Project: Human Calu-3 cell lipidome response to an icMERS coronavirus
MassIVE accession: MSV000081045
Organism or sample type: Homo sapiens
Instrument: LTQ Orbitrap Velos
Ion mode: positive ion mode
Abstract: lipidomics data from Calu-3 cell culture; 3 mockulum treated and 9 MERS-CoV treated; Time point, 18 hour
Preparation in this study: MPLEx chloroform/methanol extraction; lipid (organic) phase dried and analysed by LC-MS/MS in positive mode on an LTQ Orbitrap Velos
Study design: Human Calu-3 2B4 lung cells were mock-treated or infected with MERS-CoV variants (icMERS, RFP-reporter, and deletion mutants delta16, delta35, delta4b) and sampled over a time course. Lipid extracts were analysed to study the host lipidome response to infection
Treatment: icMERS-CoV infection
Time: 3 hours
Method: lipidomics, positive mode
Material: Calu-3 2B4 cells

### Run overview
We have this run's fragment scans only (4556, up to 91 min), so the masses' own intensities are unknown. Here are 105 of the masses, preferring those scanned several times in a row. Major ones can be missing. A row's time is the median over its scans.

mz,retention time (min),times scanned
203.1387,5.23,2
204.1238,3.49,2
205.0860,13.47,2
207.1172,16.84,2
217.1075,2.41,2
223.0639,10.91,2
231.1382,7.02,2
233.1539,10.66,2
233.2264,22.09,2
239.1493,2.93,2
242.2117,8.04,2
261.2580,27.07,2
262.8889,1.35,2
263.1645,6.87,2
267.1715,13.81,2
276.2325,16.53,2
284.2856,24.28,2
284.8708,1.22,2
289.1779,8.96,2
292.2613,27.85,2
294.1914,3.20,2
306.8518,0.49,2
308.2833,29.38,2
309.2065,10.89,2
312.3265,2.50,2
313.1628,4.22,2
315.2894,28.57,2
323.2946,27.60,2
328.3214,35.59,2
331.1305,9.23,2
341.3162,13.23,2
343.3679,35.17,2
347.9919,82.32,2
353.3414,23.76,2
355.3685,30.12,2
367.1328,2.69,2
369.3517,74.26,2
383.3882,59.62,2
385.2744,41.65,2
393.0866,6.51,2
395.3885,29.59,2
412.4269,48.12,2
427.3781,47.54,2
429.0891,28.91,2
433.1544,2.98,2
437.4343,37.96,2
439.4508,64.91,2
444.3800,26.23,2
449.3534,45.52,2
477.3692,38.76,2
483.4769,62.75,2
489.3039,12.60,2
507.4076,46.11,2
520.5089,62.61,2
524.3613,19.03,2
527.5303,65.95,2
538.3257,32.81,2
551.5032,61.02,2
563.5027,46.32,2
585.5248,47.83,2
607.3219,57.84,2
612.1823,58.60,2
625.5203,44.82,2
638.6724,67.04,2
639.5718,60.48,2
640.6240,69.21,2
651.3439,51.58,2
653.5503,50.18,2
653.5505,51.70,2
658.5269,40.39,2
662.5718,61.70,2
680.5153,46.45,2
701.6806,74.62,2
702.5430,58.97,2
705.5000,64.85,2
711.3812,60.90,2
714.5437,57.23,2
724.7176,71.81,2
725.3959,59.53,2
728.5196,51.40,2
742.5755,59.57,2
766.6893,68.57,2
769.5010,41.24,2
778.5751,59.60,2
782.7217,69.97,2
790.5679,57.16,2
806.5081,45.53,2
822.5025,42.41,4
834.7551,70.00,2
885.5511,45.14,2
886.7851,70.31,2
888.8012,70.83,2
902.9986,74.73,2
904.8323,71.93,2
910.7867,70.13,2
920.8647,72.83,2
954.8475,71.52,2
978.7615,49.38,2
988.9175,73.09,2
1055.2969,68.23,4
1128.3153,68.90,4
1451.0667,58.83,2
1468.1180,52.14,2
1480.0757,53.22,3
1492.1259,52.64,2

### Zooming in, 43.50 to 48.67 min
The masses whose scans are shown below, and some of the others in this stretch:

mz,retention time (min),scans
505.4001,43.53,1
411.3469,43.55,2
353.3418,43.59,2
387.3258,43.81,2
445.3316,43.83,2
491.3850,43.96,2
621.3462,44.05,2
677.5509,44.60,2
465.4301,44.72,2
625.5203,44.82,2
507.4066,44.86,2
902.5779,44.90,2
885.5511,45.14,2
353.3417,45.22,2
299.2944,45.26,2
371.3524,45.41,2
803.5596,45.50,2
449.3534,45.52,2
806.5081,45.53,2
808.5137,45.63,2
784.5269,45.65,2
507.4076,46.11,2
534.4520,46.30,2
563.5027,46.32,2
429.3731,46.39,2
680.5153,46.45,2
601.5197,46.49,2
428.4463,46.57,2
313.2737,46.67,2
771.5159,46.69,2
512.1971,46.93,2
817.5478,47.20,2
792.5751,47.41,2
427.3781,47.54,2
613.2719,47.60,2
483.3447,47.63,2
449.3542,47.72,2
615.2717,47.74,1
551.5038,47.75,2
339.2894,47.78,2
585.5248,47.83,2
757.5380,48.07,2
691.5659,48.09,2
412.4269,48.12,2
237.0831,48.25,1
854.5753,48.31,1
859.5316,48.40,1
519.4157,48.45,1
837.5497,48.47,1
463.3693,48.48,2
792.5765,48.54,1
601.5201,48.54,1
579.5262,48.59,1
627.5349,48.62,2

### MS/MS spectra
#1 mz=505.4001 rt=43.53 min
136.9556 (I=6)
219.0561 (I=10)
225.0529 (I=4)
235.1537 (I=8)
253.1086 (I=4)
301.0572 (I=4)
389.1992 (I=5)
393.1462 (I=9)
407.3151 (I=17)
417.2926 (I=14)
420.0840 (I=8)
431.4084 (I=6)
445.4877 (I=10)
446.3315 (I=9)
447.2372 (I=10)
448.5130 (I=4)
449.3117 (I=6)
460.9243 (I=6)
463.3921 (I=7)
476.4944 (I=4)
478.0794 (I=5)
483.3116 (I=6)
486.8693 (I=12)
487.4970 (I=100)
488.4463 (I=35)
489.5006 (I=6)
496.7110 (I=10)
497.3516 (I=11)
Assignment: Best ion formula, uncertain: C30H53N2O4+. A better scan would help confirm this.

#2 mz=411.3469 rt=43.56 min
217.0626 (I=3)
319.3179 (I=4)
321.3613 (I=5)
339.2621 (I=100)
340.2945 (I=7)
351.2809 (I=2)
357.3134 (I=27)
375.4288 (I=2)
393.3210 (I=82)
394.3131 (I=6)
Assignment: Best ion formula, uncertain: C25H47O4+. A better scan would help confirm this. Much of the strong signal is not assigned to this ion.

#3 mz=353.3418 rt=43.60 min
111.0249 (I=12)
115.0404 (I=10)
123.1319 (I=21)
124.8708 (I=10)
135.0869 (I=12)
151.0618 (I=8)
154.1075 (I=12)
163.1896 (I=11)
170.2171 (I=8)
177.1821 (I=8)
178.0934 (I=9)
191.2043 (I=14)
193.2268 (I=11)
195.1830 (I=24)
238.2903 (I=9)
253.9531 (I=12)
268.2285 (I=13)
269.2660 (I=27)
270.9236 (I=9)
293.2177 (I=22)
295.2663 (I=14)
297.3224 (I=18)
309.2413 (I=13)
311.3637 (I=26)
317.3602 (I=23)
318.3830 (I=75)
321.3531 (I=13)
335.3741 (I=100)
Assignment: Composition C23H45O2+; not identified further. A better scan would help confirm this. Much of the strong signal is not assigned to this ion.

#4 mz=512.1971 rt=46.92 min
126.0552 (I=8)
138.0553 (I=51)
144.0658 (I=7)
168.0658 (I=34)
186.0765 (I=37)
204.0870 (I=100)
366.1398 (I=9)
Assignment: [M+H-H2O]+ of C20H35NO15; a weak lead is globo-H, CC(=O)NC1C(O)OC(CO)C(O)C1OC1OC(CO)C(O)C(O)C1OC1OC(C)C(O)C(O)C1O or something close to it. (p = 0.52). Likely class: Organooxygen compounds.
Possible structures for C20H35NO15 [M+H-H2O]+ (probability):
- globo-H, CC(=O)NC1C(O)OC(CO)C(O)C1OC1OC(CO)C(O)C(O)C1OC1OC(C)C(O)C(O)C1O, p=0.31
- Glycan Le-X Trisaccharide, CC(=O)NC1C(O)OC(CO)C(OC2OC(CO)C(O)C(O)C2O)C1OC1OC(C)C(O)C(O)C1O, p=0.08
- Glycan Le-A Trisaccharide, CC(=O)NC1C(O)OC(CO)C(OC2OC(C)C(O)C(O)C2O)C1OC1OC(CO)C(O)C(O)C1O, p=0.06
- something else, p=0.55
Peak formulas, by exact mass:
- 366.1398: C14H24NO10+
- 204.0870: C8H14NO5+
- 186.0765: C8H12NO4+
- 168.0658: C8H10NO3+
- 144.0658: C6H10NO3+
- 138.0553: C7H8NO2+
- 126.0552: C6H8NO2+

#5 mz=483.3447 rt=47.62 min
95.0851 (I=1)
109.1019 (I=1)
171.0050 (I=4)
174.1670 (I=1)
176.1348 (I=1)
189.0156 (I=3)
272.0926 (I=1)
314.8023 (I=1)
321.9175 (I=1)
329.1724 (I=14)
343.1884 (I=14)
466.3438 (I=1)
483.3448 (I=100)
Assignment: Ion C29H48NaO4+, likely [M+Na]+ of C29H48O4; structure open. (p = 0.97). Likely class: Benzene and substituted derivatives.
Possible structures for C29H48O4 [M+Na]+ (probability):
- 1-O-decyl 2-O-undecyl benzene-1,2-dicarboxylate, CCCCCCCCCCCOC(=O)c1ccccc1C(=O)OCCCCCCCCCC, p=0.27
- 1-O-decyl 2-O-(9-methyldecyl) benzene-1,2-dicarboxylate, CCCCCCCCCCOC(=O)c1ccccc1C(=O)OCCCCCCCCC(C)C, p=0.10
- CC(C)CCCCCCCCOC(=O)c1ccccc1C(=O)OCCCCCCCC(C)C, p=0.07
- 2-O-(8-methylnonyl) 1-O-undecyl benzene-1,2-dicarboxylate, CCCCCCCCCCCOC(=O)c1ccccc1C(=O)OCCCCCCCC(C)C, p=0.05
- something else, p=0.51
Peak formulas, by exact mass:
- 483.3448: C29H48NaO4+ precursor
- 343.1884: C19H28NaO4+
- 329.1724: C18H26NaO4+
- 189.0156: C8H6NaO4+
- 109.1019: C8H13+
- 95.0851: C7H11+

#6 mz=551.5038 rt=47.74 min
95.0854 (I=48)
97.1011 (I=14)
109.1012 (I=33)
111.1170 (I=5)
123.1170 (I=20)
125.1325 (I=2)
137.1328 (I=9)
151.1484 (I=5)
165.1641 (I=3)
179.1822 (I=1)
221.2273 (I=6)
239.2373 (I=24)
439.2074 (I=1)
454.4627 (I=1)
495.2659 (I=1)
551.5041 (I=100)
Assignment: Composition C35H67O4+; not identified further. (p = 1.00). Likely class: Glycerolipids.
Peak formulas, by exact mass:
- 551.5041: C35H67O4+ precursor
- 239.2373: C16H31O+
- 221.2273: C16H29+
- 165.1641: C12H21+
- 151.1484: C11H19+
- 137.1328: C10H17+
- 125.1325: C9H17+
- 123.1170: C9H15+
- 111.1170: C8H15+
- 109.1012: C8H13+
- 97.1011: C7H13+
- 95.0854: C7H11+

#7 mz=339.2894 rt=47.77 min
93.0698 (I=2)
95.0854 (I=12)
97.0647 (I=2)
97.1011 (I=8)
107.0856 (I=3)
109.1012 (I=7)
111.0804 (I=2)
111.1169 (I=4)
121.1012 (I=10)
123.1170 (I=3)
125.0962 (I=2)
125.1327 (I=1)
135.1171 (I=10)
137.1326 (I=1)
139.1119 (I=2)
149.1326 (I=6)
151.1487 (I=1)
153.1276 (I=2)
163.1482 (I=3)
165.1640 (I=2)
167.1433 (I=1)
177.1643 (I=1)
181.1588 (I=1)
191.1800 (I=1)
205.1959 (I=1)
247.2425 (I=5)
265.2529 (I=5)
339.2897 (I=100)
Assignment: Ion C21H39O3+, likely [M+H-H2O]+ of C21H40O4; structure open. (p = 0.84).
Peak formulas, by exact mass:
- 339.2897: C21H39O3+ precursor
- 265.2529: C18H33O+ (loss of C3H6O2)
- 247.2425: C18H31+ (loss of C3H8O3)
- 205.1959: C15H25+
- 191.1800: C14H23+
- 181.1588: C12H21O+
- 177.1643: C13H21+
- 167.1433: C11H19O+
- 165.1640: C12H21+
- 163.1482: C12H19+
- 153.1276: C10H17O+
- 151.1487: C11H19+
- 149.1326: C11H17+
- 139.1119: C9H15O+
- 137.1326: C10H17+
- 135.1171: C10H15+
- 125.1327: C9H17+
- 125.0962: C8H13O+
- 123.1170: C9H15+
- 121.1012: C9H13+
- 111.1169: C8H15+
- 111.0804: C7H11O+
- 109.1012: C8H13+
- 107.0856: C8H11+
- 97.1011: C7H13+
- 97.0647: C6H9O+
- 95.0854: C7H11+
- 93.0698: C7H9+

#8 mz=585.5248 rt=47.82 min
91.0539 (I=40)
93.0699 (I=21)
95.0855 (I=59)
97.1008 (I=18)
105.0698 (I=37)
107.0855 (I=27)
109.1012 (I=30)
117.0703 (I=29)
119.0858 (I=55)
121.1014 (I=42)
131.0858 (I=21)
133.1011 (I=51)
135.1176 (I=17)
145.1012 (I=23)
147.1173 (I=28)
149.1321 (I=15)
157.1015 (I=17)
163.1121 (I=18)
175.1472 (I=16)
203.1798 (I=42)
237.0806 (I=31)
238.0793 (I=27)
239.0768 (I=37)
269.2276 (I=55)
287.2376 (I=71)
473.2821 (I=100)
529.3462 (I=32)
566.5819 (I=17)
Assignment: Best ion formula, uncertain: C39H69O3+. A better scan would help confirm this. (p = 0.72).
Possible structures for C39H68O3 [M+H]+ (probability):
- nonadecanoyl (5Z,8Z,11Z,14Z)-icosa-5,8,11,14-tetraenoate, CCCCCC=CCC=CCC=CCC=CCCCC(=O)OC(=O)CCCCCCCCCCCCCCCCCC, p=0.15
- something else, p=0.85
Peak formulas, by exact mass:
- 287.2376: C20H31O+
- 269.2276: C20H29+
- 203.1798: C15H23+
- 163.1121: C11H15O+
- 157.1015: C12H13+
- 149.1321: C11H17+
- 147.1173: C11H15+
- 145.1012: C11H13+
- 135.1176: C10H15+
- 133.1011: C10H13+
- 131.0858: C10H11+
- 121.1014: C9H13+
- 119.0858: C9H11+
- 117.0703: C9H9+
- 109.1012: C8H13+
- 107.0855: C8H11+
- 105.0698: C8H9+
- 97.1008: C7H13+
- 95.0855: C7H11+
- 93.0699: C7H9+
- 91.0539: C7H7+

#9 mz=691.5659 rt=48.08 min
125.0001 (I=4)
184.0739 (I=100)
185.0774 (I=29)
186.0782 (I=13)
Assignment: Likely inorganic or metal-containing ion. A better scan would help confirm this. (p = 0.78)

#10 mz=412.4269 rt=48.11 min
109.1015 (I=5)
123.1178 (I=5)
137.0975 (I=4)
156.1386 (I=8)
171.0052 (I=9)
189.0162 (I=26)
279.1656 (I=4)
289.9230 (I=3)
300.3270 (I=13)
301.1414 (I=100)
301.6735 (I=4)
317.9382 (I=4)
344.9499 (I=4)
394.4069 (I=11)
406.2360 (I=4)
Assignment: Low-mass fragments fit 156.1386 C9H18NO+, 109.1015 C8H13+. No formula scored well. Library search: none.

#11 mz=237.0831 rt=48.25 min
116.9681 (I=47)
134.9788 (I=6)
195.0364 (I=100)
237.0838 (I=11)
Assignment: Likely inorganic or metal-containing ion. (p = 0.93)

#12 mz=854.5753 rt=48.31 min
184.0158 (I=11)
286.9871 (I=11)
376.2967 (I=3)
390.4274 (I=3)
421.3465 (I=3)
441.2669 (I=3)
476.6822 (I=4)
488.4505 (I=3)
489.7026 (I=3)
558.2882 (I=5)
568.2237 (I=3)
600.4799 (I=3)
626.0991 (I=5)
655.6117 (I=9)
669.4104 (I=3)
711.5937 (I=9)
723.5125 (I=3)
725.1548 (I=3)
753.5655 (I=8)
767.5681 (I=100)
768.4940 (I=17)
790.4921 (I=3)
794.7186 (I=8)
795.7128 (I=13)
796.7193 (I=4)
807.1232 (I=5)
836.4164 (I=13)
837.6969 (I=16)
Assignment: Best ion formula, uncertain: C43H85NO13P+. A better scan would help confirm this. (p = 0.72).
Peak formulas, by exact mass:
- 768.4940: C42H73O10P+•
- 753.5655: C40H82O10P+
- 184.0158: C7H7NO3P+

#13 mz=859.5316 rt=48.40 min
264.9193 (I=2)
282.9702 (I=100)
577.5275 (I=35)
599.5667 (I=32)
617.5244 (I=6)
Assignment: Ion C43H81NaO13P+, likely [M+Na]+ of C43H81O13P; structure open. (p = 0.72)

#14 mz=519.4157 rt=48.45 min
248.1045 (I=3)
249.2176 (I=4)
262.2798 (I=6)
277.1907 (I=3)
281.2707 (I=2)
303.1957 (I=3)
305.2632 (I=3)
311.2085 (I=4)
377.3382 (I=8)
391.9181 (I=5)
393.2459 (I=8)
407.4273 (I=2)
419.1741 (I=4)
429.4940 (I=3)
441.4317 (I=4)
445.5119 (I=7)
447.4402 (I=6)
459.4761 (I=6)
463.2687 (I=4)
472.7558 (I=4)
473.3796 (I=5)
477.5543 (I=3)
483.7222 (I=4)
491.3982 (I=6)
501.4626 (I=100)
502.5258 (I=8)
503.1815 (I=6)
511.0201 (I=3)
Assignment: Best ion formula, uncertain: C31H55N2O4+. A better scan would help confirm this.

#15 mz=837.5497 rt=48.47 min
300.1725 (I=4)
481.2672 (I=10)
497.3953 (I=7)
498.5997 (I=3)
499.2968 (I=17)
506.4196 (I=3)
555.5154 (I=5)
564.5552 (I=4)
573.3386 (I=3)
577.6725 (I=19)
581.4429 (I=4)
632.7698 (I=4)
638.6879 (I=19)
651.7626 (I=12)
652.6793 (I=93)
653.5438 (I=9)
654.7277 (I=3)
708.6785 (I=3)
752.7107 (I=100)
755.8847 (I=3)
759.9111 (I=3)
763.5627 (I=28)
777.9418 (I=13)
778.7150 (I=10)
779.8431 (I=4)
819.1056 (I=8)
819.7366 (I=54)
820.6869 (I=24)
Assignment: Appears at about the same time as scan 13, and together they fit one molecule, C43H81O13P, as [M+Na]+ there and [M+H]+ here. That would make the ion C43H82O13P+.

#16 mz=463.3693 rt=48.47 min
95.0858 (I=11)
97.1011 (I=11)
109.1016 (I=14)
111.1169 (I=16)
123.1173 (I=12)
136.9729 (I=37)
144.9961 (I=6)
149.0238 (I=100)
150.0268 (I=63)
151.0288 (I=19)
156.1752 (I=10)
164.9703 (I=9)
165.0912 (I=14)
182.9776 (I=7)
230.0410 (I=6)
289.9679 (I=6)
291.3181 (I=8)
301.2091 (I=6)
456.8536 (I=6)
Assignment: Low-mass fragments fit 156.1752 C10H22N+, 123.1173 C9H15+, 111.1169 C8H15+, 109.1016 C8H13+, 97.1011 C7H13+, 95.0858 C7H11+. No formula scored well. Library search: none.

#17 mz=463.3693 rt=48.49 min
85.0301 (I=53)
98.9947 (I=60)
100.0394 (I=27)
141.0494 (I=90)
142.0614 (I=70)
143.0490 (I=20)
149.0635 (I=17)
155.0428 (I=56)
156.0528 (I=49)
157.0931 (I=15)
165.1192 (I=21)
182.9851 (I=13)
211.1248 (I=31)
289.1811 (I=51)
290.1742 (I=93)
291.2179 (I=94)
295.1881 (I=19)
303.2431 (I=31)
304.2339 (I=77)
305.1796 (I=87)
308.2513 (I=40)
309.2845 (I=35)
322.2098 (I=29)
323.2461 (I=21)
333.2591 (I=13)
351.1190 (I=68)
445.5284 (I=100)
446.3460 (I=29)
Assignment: Low-mass fragments fit 142.0614 C5H8N3O2+, 100.0394 C4H6NO2+. No formula scored well. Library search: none.

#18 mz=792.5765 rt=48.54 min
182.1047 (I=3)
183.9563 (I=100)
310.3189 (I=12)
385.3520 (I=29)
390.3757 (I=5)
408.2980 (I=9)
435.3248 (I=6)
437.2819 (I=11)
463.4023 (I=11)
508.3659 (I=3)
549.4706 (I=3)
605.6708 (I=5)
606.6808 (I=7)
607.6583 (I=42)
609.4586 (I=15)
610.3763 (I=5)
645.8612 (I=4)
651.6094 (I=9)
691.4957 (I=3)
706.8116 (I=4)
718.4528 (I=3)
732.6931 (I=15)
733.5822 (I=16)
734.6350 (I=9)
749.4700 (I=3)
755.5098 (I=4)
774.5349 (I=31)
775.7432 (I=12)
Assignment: Best ion formula, uncertain: C42H83NO10P+.

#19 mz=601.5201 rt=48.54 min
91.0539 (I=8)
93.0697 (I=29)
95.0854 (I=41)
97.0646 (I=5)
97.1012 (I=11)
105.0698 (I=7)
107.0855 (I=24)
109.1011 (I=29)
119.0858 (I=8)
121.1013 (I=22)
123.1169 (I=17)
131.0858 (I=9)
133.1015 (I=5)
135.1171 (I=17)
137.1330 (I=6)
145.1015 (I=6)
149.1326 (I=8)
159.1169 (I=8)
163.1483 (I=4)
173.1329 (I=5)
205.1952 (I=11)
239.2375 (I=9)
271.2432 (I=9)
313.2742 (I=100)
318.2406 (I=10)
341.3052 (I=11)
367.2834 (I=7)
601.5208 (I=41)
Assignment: Best ion formula, uncertain: C39H69O4+.
Peak formulas, by exact mass:
- 601.5208: C39H69O4+ precursor
- 367.2834: C22H39O4+
- 341.3052: C21H41O3+
- 313.2742: C19H37O3+
- 271.2432: C20H31+
- 239.2375: C16H31O+
- 205.1952: C15H25+
- 173.1329: C13H17+
- 163.1483: C12H19+
- 159.1169: C12H15+
- 149.1326: C11H17+
- 145.1015: C11H13+
- 137.1330: C10H17+
- 135.1171: C10H15+
- 133.1015: C10H13+
- 131.0858: C10H11+
- 123.1169: C9H15+
- 121.1013: C9H13+
- 119.0858: C9H11+
- 109.1011: C8H13+
- 107.0855: C8H11+
- 105.0698: C8H9+
- 97.1012: C7H13+
- 97.0646: C6H9O+
- 95.0854: C7H11+
- 93.0697: C7H9+
- 91.0539: C7H7+

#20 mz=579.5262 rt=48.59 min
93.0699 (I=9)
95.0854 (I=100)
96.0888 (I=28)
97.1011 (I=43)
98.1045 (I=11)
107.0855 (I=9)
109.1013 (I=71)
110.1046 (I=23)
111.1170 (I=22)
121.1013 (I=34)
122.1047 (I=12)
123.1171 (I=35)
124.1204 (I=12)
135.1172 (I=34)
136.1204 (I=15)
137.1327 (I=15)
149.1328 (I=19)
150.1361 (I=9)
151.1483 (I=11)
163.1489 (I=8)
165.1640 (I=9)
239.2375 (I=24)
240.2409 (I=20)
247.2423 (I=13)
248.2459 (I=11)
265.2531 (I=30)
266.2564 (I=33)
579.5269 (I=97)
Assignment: Low-mass fragments fit 165.1640 C12H21+, 163.1489 C12H19+, 151.1483 C11H19+, 149.1328 C11H17+, 137.1327 C10H17+, 135.1172 C10H15+, 123.1171 C9H15+, 121.1013 C9H13+, 111.1170 C8H15+, 109.1013 C8H13+, 107.0855 C8H11+, 97.1011 C7H13+, 95.0854 C7H11+, 93.0699 C7H9+. No formula scored well. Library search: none.

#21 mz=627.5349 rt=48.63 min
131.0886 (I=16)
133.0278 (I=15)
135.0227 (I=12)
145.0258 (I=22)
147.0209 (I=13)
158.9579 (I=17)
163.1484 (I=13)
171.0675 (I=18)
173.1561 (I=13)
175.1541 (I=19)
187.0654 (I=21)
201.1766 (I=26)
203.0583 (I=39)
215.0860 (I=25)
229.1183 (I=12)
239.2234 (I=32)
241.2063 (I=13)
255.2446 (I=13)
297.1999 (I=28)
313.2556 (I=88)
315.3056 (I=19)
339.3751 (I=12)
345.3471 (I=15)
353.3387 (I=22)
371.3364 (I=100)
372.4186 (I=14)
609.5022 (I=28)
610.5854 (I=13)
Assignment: Composition C41H71O4+; not identified further. A better scan would help confirm this.

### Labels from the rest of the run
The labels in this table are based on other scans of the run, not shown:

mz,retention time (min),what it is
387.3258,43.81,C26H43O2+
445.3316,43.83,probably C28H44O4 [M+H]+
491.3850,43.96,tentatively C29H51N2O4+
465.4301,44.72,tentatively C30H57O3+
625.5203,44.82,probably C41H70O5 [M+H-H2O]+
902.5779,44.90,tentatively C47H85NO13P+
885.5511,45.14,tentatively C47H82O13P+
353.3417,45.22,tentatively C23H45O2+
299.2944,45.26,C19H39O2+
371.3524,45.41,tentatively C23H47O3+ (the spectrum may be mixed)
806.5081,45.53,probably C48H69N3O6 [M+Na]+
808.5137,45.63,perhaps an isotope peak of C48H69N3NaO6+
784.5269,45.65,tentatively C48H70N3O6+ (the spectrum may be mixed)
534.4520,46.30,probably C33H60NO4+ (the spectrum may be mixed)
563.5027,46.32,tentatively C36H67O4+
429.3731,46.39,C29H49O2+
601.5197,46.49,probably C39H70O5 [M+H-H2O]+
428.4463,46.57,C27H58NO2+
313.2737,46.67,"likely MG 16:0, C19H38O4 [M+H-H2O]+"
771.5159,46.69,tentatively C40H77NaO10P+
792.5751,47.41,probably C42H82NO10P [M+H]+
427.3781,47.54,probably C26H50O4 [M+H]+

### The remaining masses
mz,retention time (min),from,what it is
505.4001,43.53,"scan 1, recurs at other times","tentatively C30H53N2O4+ (perhaps background, or a peak's tail)"
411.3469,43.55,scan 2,tentatively C25H47O4+ (the spectrum may be mixed)
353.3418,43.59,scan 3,probably C23H45O2+ (the spectrum may be mixed)
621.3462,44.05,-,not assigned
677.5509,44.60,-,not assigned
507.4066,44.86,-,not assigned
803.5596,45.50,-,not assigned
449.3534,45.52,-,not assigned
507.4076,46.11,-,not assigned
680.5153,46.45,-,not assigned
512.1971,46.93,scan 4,"tentatively globo-H or an isomer, C20H35NO15 [M+H-H2O]+"
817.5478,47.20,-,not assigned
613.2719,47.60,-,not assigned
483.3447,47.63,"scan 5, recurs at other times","probably C29H48O4 [M+Na]+ (perhaps background, or a peak's tail)"
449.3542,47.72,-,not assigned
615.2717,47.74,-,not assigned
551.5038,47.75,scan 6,C35H67O4+
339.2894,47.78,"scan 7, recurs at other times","probably C21H40O4 [M+H-H2O]+ (perhaps background, or a peak's tail)"
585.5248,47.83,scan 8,tentatively C39H69O3+
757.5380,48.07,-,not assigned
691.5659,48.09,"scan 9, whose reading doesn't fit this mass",not assigned
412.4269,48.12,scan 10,not assigned
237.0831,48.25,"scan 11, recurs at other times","probably an inorganic or metal-containing ion (perhaps background, or a peak's tail)"
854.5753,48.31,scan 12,tentatively C43H85NO13P+
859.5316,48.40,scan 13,probably C43H81O13P [M+Na]+
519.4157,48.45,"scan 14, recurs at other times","tentatively C31H55N2O4+ (perhaps background, or a peak's tail)"
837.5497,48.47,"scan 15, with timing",probably [M+H]+ of the molecule that gives 859.5316 (C43H81O13P)
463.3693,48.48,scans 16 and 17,not assigned
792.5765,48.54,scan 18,tentatively C42H83NO10P+
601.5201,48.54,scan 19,tentatively C39H69O4+
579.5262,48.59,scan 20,not assigned
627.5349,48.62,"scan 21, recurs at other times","probably C41H71O4+ (perhaps background, or a peak's tail)"

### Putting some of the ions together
- At 48.40 min, 2 masses probably come from one molecule, C43H81O13P: 859.5316 [M+Na]+ and 837.5497 [M+H]+.